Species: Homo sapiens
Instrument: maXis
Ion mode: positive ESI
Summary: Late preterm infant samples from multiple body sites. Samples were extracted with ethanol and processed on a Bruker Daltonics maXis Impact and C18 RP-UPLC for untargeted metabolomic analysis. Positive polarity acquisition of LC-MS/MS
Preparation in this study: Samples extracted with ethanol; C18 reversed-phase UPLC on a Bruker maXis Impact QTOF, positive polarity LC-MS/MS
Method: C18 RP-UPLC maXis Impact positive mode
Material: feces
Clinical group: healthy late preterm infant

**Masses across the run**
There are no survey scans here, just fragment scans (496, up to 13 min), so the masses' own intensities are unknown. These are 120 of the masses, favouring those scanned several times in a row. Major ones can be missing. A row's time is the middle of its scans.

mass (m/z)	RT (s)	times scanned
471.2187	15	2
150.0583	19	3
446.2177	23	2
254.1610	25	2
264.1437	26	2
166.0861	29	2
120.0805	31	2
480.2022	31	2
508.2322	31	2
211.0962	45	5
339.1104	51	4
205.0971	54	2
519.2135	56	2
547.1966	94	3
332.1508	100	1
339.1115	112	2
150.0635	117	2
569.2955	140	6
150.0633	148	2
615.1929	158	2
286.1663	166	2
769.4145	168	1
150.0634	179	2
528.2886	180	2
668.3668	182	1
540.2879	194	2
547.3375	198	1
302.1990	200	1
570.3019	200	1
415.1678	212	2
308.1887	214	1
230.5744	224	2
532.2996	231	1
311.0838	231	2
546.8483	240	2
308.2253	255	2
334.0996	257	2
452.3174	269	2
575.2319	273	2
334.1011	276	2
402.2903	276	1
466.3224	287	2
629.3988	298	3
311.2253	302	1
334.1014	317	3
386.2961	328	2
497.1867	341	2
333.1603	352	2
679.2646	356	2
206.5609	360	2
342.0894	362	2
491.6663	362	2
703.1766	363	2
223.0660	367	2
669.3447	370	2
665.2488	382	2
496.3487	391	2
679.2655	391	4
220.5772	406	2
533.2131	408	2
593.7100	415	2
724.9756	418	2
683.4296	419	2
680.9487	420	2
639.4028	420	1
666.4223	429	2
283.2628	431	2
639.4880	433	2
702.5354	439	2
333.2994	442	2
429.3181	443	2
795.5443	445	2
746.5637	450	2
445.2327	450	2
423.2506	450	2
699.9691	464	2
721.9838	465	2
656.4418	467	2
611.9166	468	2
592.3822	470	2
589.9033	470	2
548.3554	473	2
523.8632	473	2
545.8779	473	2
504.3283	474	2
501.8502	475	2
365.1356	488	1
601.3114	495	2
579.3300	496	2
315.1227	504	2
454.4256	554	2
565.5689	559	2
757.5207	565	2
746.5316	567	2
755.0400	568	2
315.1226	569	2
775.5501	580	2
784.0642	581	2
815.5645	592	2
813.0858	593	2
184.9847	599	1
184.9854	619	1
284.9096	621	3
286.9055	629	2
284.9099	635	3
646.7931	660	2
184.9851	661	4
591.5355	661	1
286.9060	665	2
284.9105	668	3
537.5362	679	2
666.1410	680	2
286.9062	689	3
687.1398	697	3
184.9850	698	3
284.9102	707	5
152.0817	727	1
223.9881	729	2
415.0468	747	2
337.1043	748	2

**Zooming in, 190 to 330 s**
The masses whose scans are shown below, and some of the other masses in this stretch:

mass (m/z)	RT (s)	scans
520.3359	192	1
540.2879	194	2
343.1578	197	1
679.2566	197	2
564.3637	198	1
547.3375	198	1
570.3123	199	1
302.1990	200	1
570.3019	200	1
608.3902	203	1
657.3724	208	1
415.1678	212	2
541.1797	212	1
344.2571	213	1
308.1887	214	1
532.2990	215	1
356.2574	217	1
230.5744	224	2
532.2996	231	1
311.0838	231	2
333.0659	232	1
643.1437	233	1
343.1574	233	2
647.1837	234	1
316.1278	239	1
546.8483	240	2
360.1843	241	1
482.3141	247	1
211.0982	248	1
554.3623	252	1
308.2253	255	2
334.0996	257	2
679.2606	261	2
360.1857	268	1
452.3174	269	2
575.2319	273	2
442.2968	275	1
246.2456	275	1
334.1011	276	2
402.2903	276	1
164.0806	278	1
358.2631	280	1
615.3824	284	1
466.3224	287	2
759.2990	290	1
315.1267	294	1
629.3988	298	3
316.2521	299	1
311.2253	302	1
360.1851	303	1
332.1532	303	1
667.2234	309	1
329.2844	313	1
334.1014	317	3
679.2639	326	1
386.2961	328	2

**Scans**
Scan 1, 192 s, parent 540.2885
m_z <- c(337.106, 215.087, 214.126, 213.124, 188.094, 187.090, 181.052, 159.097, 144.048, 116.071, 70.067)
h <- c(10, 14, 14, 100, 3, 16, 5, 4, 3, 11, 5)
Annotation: Assigned product ions: 213.124 C10H17N2O3+, 187.090 C8H15N2OS+, 116.071 C5H10NO2+, 70.067 C4H8N+. C25H42N5O6S+; most likely C25H41N5O6S as [M+H]+. No structure assigned. Class: Polypeptides.

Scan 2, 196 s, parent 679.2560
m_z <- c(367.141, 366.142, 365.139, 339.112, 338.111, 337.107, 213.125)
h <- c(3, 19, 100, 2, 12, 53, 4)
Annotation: Best ion formula, uncertain: C38H40NaO10+. Another ion of the same compound would help confirm this.

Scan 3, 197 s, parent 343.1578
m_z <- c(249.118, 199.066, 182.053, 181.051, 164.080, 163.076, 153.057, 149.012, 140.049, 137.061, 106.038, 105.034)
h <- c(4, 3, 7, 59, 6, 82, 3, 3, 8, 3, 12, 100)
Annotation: Assigned product ions: 181.051 C9H9O4+, 163.076 C10H11O2+, 105.034 C7H5O+. Tentatively Di(propylene glycol) dibenzoate, CC(COCC(C)OC(=O)c1ccccc1)OC(=O)c1ccccc1 (C20H22O5, [M+H]+). Class: Benzene and substituted derivatives.
Possible structures for C20H22O5 [M+H]+ (probability): Di(propylene glycol) dibenzoate, CC(COCC(C)OC(=O)c1ccccc1)OC(=O)c1ccccc1: 0.58; 2-(2-benzoyloxypropoxy)propyl benzoate, CC(COC(=O)c1ccccc1)OCC(C)OC(=O)c1ccccc1: 0.11; 3-(3-benzoyloxypropoxy)propyl benzoate, O=C(OCCCOCCCOC(=O)c1ccccc1)c1ccccc1: 0.10; 2-(1-benzoyloxypropan-2-yloxy)propyl benzoate, CC(COC(=O)c1ccccc1)OC(C)COC(=O)c1ccccc1: 0.09; none of these: 0.12

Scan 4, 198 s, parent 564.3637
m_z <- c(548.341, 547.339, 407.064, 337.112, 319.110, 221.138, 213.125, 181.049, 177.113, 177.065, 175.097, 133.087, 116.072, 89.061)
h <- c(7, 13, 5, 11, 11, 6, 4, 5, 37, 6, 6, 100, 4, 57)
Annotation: Fragments: 221.138 C10H21O5+, 177.113 C8H17O4+, 133.087 C6H13O3+, 89.061 C4H9O2+. Formula C24H50O13, ion [M+NH4]+. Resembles dodecaethylene glycol (C(COCCOCCOCCOCCOCCOCCO)OCCOCCOCCOCCOCCO) but not peak for peak; possibly an isomer. (Organooxygen compounds)

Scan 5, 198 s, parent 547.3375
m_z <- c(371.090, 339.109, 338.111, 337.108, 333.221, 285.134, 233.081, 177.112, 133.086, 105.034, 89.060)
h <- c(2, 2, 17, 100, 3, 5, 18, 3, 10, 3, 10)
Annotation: Comes out with scan 4, and the two masses fit one molecule, C24H50O13, as [M+NH4]+ there and [M+H]+ here. That would make the ion C24H51O13+.

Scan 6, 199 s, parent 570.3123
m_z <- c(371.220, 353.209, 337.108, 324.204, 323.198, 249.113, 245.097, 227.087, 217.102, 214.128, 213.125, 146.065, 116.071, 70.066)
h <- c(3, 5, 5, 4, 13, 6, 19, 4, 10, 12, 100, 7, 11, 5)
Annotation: Small ions: 116.071 C5H10NO2+, 70.066 C4H8N+.

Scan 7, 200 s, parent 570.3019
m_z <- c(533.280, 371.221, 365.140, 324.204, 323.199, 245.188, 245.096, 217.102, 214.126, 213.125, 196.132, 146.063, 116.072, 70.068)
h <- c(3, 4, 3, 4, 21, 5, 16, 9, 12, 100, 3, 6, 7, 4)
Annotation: Best ion formula, uncertain: C26H44N5O7S+. This scan alone may not settle the call.

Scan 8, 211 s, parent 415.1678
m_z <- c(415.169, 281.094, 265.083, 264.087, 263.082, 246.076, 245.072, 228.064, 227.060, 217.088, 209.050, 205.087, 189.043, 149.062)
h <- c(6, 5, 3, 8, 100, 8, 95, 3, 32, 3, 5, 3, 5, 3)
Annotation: Candidate ion formulas, none certain: C22H27N2O4S+ 0.30.

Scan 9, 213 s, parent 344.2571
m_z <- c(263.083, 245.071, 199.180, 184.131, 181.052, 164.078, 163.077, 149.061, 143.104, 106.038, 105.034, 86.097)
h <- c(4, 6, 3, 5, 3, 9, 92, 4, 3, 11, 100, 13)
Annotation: C17H34N3O4+; most likely C17H33N3O4 as [M+H]+. No structure assigned. This scan alone may not settle the call.
Possible structures for C17H33N3O4 [M+H]+ (probability): Leu-Leu-Val, CC(C)CC(N)C(=O)NC(CC(C)C)C(=O)NC(C(=O)O)C(C)C: 0.05; Ile-Leu-Val, CCC(C)C(N)C(=O)NC(CC(C)C)C(=O)NC(C(=O)O)C(C)C: 0.03; Leu-Ile-Val, CCC(C)C(NC(=O)C(N)CC(C)C)C(=O)NC(C(=O)O)C(C)C: 0.03; none of these: 0.89

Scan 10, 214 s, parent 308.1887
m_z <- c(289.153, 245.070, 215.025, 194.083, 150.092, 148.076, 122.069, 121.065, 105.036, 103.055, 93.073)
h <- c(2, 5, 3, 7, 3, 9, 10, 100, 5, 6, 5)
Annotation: Candidate ion formulas, none certain: C14H30NO4S+ 0.46.

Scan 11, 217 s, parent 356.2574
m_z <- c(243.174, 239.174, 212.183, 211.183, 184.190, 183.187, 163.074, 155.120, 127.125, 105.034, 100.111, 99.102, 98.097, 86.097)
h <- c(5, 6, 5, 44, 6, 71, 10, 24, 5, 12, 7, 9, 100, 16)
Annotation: Assigned product ions: 211.183 C12H23N2O+, 183.187 C11H23N2+, 155.120 C8H15N2O+, 98.097 C6H12N+. Best ion formula, uncertain: C18H34N3O4+.

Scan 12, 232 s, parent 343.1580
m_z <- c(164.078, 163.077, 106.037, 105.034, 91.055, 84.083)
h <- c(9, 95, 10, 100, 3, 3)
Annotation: Fragment formulas: 163.077 C10H11O2+, 105.034 C7H5O+. Tentatively Di(propylene glycol) dibenzoate, CC(COCC(C)OC(=O)c1ccccc1)OC(=O)c1ccccc1 (C20H22O5, [M+H]+). Class: Benzene and substituted derivatives.
Possible structures for C20H22O5 [M+H]+ (probability): Di(propylene glycol) dibenzoate, CC(COCC(C)OC(=O)c1ccccc1)OC(=O)c1ccccc1: 0.61; 2-(2-benzoyloxypropoxy)propyl benzoate, CC(COC(=O)c1ccccc1)OCC(C)OC(=O)c1ccccc1: 0.11; 3-(3-benzoyloxypropoxy)propyl benzoate, O=C(OCCCOCCCOC(=O)c1ccccc1)c1ccccc1: 0.10; 2-(1-benzoyloxypropan-2-yloxy)propyl benzoate, CC(COC(=O)c1ccccc1)OC(C)COC(=O)c1ccccc1: 0.09; none of these: 0.09

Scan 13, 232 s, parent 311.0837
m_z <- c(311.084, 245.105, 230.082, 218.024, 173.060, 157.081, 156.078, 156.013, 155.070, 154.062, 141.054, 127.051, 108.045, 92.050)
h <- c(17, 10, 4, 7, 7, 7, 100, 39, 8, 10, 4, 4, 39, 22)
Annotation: Tentatively Sulfadimethoxine, COc1cc(NS(=O)(=O)c2ccc(N)cc2)nc(OC)n1 or a related isomer (C12H14N4O4S, [M+H]+). This scan alone may not settle the call.
Possible structures for C12H14N4O4S [M+H]+ (probability): Sulfadimethoxine, COc1cc(NS(=O)(=O)c2ccc(N)cc2)nc(OC)n1: 0.24; Sulfadoxine, COc1ncnc(NS(=O)(=O)c2ccc(N)cc2)c1OC: 0.07; sulphamoprine, COc1cc(OC)nc(NS(=O)(=O)c2ccc(N)cc2)n1: 0.03; none of these: 0.66

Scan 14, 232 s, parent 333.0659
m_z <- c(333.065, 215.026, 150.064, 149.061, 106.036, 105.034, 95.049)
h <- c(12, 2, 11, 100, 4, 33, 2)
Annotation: Appears at about the same time as scan 13, and together they fit one molecule, C12H14N4O4S, as [M+H]+ there and [M+Na]+ here. Tentatively Sulfadimethoxine, COc1cc(NS(=O)(=O)c2ccc(N)cc2)nc(OC)n1 (C12H14N4O4S, [M+Na]+). Class: Benzene and substituted derivatives. Another ion of the same compound would help confirm this.

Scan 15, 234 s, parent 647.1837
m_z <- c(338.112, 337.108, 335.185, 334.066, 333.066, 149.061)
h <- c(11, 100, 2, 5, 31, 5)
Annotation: Candidate ion formulas, none certain: C27H35O18+ 0.52. The first would be C27H34O18 as [M+H]+.

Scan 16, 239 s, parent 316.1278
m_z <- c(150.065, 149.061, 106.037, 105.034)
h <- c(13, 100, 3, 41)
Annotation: [M+H]+ of C18H18O5, probably Diethylene glycol dibenzoate, O=C(OCCOCCOC(=O)c1ccccc1)c1ccccc1. What was isolated is the M+1 isotope of that ion.

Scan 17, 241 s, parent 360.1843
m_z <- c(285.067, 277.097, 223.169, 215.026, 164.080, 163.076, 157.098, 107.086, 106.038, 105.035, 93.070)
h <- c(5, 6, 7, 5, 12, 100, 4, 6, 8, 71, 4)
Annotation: Fragments: 163.076 C10H11O2+, 105.035 C7H5O+. Tentatively Di(propylene glycol) dibenzoate, CC(COCC(C)OC(=O)c1ccccc1)OC(=O)c1ccccc1 (C20H22O5, [M+NH4]+). Class: Benzene and substituted derivatives.
Possible structures for C20H22O5 [M+NH4]+ (probability): Di(propylene glycol) dibenzoate, CC(COCC(C)OC(=O)c1ccccc1)OC(=O)c1ccccc1: 0.62; 2-(2-benzoyloxypropoxy)propyl benzoate, CC(COC(=O)c1ccccc1)OCC(C)OC(=O)c1ccccc1: 0.14; 2-(1-benzoyloxypropan-2-yloxy)propyl benzoate, CC(COC(=O)c1ccccc1)OC(C)COC(=O)c1ccccc1: 0.06; 3-(3-benzoyloxypropoxy)propyl benzoate, O=C(OCCCOCCCOC(=O)c1ccccc1)c1ccccc1: 0.04; none of these: 0.14

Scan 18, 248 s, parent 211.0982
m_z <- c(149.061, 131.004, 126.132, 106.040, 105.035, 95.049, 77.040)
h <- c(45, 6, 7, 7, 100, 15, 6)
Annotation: Assigned ions: 149.061 C9H9O2+, 105.035 C7H5O+, 95.049 C6H7O+. [M+H]+ of C11H14O4, probably 2-(2-Hydroxyethoxy)ethyl benzoate, O=C(OCCOCCO)c1ccccc1. Class: Benzene and substituted derivatives.
Possible structures for C11H14O4 [M+H]+ (probability): 2-(2-Hydroxyethoxy)ethyl benzoate, O=C(OCCOCCO)c1ccccc1: 0.74; none of these: 0.26

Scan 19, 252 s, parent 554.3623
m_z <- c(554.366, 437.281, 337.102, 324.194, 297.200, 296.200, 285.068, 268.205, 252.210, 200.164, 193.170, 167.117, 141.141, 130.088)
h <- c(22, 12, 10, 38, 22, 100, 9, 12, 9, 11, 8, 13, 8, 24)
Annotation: Unassigned.

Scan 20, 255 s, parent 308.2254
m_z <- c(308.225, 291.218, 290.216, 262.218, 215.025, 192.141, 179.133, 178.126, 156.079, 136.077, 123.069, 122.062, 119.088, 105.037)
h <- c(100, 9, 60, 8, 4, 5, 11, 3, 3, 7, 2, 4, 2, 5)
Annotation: Precursor loses H2O to 290.216, CH2O2 to 262.218. The ion is C18H30NO3+. This scan alone may not settle the call.

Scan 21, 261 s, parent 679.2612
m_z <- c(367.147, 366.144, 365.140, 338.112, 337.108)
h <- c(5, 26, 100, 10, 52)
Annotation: Candidate ion formulas, none certain: C33H43O15+ 0.46.

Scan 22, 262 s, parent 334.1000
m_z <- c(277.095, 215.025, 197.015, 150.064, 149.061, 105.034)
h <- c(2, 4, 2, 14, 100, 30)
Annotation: No annotation.

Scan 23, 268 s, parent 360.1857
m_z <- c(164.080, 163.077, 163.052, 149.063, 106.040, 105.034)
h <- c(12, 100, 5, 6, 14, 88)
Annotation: Assigned ions: 163.077 C10H11O2+, 105.034 C7H5O+. Tentatively Di(propylene glycol) dibenzoate, CC(COCC(C)OC(=O)c1ccccc1)OC(=O)c1ccccc1 (C20H22O5, [M+NH4]+). Class: Benzene and substituted derivatives.
Possible structures for C20H22O5 [M+NH4]+ (probability): Di(propylene glycol) dibenzoate, CC(COCC(C)OC(=O)c1ccccc1)OC(=O)c1ccccc1: 0.63; 2-(2-benzoyloxypropoxy)propyl benzoate, CC(COC(=O)c1ccccc1)OCC(C)OC(=O)c1ccccc1: 0.14; 2-(1-benzoyloxypropan-2-yloxy)propyl benzoate, CC(COC(=O)c1ccccc1)OC(C)COC(=O)c1ccccc1: 0.06; 3-(3-benzoyloxypropoxy)propyl benzoate, O=C(OCCCOCCCOC(=O)c1ccccc1)c1ccccc1: 0.04; none of these: 0.13

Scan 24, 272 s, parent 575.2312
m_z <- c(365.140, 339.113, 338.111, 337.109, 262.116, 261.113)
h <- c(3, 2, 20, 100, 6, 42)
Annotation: Best ion formula, uncertain: C31H36NaO9+.

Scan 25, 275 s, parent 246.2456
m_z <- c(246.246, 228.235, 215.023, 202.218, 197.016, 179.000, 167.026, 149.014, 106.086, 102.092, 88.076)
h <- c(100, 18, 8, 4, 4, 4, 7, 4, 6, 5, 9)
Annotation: Precursor loses H2O to 228.235. Small ions: 106.086 C4H12NO2+, 88.076 C4H10NO+.

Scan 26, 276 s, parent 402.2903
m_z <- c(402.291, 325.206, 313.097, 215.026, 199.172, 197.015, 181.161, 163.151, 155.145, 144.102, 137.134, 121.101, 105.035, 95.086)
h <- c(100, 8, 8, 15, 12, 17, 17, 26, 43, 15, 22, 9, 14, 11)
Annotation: Small ions: 137.134 C10H17+, 95.086 C7H11+.

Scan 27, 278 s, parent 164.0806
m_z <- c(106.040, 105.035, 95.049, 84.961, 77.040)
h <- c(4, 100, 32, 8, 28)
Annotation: C10H11O2+; most likely C10H10O2 as [M+H]+. No structure assigned. What was isolated is the M+1 isotope of that ion.

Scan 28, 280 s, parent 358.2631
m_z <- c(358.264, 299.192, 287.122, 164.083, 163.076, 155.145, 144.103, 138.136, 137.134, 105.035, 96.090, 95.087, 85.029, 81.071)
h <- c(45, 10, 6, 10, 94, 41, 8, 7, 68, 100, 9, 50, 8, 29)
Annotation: Best ion formula, uncertain: C19H36NO5+. This scan alone may not settle the call.

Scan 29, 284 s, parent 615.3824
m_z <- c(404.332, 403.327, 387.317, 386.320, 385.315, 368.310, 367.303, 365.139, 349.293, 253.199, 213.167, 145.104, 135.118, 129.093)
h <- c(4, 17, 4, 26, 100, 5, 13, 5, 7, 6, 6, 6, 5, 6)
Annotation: Best ion formula, uncertain: C32H55O11+. This scan alone may not settle the call.

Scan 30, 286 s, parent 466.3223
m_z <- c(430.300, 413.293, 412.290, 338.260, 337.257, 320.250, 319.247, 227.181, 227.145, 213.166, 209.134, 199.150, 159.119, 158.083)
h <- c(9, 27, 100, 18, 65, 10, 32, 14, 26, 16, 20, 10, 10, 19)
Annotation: Precursor loses 3 H2O to 412.290. Assigned ions: 337.257 C17H37O6+, 319.247 C17H35O5+, 227.145 C16H19O+. [M+H]+ of C26H43NO6, probably glycocholic acid, CC(CCC(=O)NCC(=O)O)C1CCC2C3C(O)CC4CC(O)CCC4(C)C3CC(O)C12C. Class: Steroids and steroid derivatives.
Possible structures for C26H43NO6 [M+H]+ (probability): glycocholic acid, CC(CCC(=O)NCC(=O)O)C1CCC2C3C(O)CC4CC(O)CCC4(C)C3CC(O)C12C: 0.89; none of these: 0.11

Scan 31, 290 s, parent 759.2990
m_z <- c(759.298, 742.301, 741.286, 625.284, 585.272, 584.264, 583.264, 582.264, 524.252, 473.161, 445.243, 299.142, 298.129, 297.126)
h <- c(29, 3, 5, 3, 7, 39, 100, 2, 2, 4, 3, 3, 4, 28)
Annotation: Precursor loses C6H8O6 to 583.264. Candidate ion formulas, none certain: C42H47O13+ 0.63; C37H47N2O15+ 0.16. The first would be C42H46O13 as [M+H]+.

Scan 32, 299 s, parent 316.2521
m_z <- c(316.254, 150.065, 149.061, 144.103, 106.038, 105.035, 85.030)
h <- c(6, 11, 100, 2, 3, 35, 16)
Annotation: Assigned ions: 149.061 C9H9O2+, 105.035 C7H5O+, 85.030 C4H5O2+. Best ion formula, uncertain: C17H34NO4+.

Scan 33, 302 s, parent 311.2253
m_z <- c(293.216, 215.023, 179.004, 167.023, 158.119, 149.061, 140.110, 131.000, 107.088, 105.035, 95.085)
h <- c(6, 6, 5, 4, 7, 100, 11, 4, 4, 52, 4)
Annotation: Best ion formula, uncertain: C18H31O4+. This scan alone may not settle the call.

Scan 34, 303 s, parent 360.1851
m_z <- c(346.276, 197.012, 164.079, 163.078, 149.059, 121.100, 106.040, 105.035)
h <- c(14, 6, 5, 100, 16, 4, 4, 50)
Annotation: Fragment formulas: 149.059 C9H9O2+, 105.035 C7H5O+. The ion is C20H26NO5+. Much of the strong signal is not assigned to this ion.

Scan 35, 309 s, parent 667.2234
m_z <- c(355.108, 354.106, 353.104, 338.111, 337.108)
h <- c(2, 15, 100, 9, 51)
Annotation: Candidate ion formulas, none certain: C31H39O16+ 0.56. The first would be C31H38O16 as [M+H]+.

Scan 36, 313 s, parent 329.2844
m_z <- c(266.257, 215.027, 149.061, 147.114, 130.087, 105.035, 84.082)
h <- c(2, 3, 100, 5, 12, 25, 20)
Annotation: Best ion formula, uncertain: C18H37N2O3+. This scan alone may not settle the call.
Possible structures for C18H36N2O3 [M+H]+ (probability): Lauroyl Lysine, CCCCCCCCCCCC(=O)NCCCCC(N)C(=O)O: 0.06; Lys-C12:0, CCCCCCCCCCCC(=O)NC(CCCCN)C(=O)O: 0.05; none of these: 0.89

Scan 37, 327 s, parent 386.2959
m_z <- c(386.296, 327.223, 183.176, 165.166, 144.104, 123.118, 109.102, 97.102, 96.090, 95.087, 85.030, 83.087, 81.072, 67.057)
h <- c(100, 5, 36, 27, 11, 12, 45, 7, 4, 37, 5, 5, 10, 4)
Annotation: Precursor loses C3H9N to 327.223. Small ions: 123.118 C9H15+, 109.102 C8H13+, 97.102 C7H13+, 95.087 C7H11+, 83.087 C6H11+.

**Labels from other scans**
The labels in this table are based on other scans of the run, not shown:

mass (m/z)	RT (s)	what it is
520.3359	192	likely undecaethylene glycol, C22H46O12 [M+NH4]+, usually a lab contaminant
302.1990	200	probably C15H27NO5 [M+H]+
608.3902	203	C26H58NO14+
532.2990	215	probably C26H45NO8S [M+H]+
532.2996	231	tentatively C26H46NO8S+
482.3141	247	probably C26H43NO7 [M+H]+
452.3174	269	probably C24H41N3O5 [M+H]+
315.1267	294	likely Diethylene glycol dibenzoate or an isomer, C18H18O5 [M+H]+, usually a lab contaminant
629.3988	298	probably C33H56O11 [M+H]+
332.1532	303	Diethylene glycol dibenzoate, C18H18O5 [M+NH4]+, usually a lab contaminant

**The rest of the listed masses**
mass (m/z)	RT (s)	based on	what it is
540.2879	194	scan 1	probably C25H41N5O6S [M+H]+
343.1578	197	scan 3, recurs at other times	tentatively Di(propylene glycol) dibenzoate, C20H22O5 [M+H]+, usually a lab contaminant (perhaps background, or a peak's tail)
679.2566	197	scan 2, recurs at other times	tentatively C38H40NaO10+ (perhaps background, or a peak's tail)
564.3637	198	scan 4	tentatively dodecaethylene glycol or an isomer, C24H50O13 [M+NH4]+, usually a lab contaminant
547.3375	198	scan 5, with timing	probably [M+H]+ of the molecule that gives 564.3637 (tentatively dodecaethylene glycol or an isomer), usually a lab contaminant
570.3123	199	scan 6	unlabelled
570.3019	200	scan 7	tentatively C26H44N5O7S+
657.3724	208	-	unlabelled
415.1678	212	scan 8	unlabelled
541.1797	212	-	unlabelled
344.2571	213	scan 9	probably C17H33N3O4 [M+H]+
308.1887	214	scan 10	unlabelled
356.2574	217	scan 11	tentatively C18H34N3O4+
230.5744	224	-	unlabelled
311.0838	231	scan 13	tentatively Sulfadimethoxine or an isomer, C12H14N4O4S [M+H]+, often an added standard
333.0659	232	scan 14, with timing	probably [M+Na]+ of the molecule that gives 311.0838 (tentatively Sulfadimethoxine or an isomer), often an added standard
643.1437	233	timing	probably [2M+Na]+ of the molecule that gives 311.0838 (tentatively Sulfadimethoxine or an isomer), often an added standard
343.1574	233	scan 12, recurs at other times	tentatively Di(propylene glycol) dibenzoate, C20H22O5 [M+H]+, usually a lab contaminant (perhaps background, or a peak's tail)
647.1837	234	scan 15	unlabelled
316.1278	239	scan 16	perhaps an isotope peak of C18H19O5+
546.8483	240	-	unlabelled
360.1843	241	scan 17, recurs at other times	tentatively Di(propylene glycol) dibenzoate, C20H22O5 [M+NH4]+, usually a lab contaminant (perhaps background, or a peak's tail)
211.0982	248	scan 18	likely 2-(2-Hydroxyethoxy)ethyl benzoate, C11H14O4 [M+H]+, usually a lab contaminant
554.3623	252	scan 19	unlabelled
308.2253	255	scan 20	probably C18H30NO3+
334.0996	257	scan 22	unlabelled
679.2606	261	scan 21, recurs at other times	unlabelled (perhaps background, or a peak's tail)
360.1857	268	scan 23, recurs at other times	tentatively Di(propylene glycol) dibenzoate, C20H22O5 [M+NH4]+, usually a lab contaminant (perhaps background, or a peak's tail)
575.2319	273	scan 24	tentatively C31H36NaO9+
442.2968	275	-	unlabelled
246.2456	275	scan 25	unlabelled
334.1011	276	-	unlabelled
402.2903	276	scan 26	unlabelled
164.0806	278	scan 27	perhaps an isotope peak of C10H11O2+
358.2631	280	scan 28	tentatively C19H36NO5+
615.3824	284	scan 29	tentatively C32H55O11+
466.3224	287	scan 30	likely glycocholic acid, C26H43NO6 [M+H]+
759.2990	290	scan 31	unlabelled
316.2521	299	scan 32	tentatively C17H34NO4+
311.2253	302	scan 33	tentatively C18H31O4+
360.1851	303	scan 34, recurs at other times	probably C20H26NO5+ (the spectrum may be mixed) (perhaps background, or a peak's tail)
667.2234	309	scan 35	unlabelled
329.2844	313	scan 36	tentatively C18H37N2O3+
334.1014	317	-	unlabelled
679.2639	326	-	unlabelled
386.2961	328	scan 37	unlabelled

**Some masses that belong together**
- At 198 s, 2 masses probably come from one molecule, tentatively dodecaethylene glycol or an isomer (C24H50O13), usually a lab contaminant: 564.3637 [M+NH4]+ and 547.3375 [M+H]+.
- At 231 s, 3 masses probably come from one molecule, tentatively Sulfadimethoxine or an isomer (C12H14N4O4S), often an added standard: 311.0838 [M+H]+, 333.0659 [M+Na]+ and 643.1437 [2M+Na]+.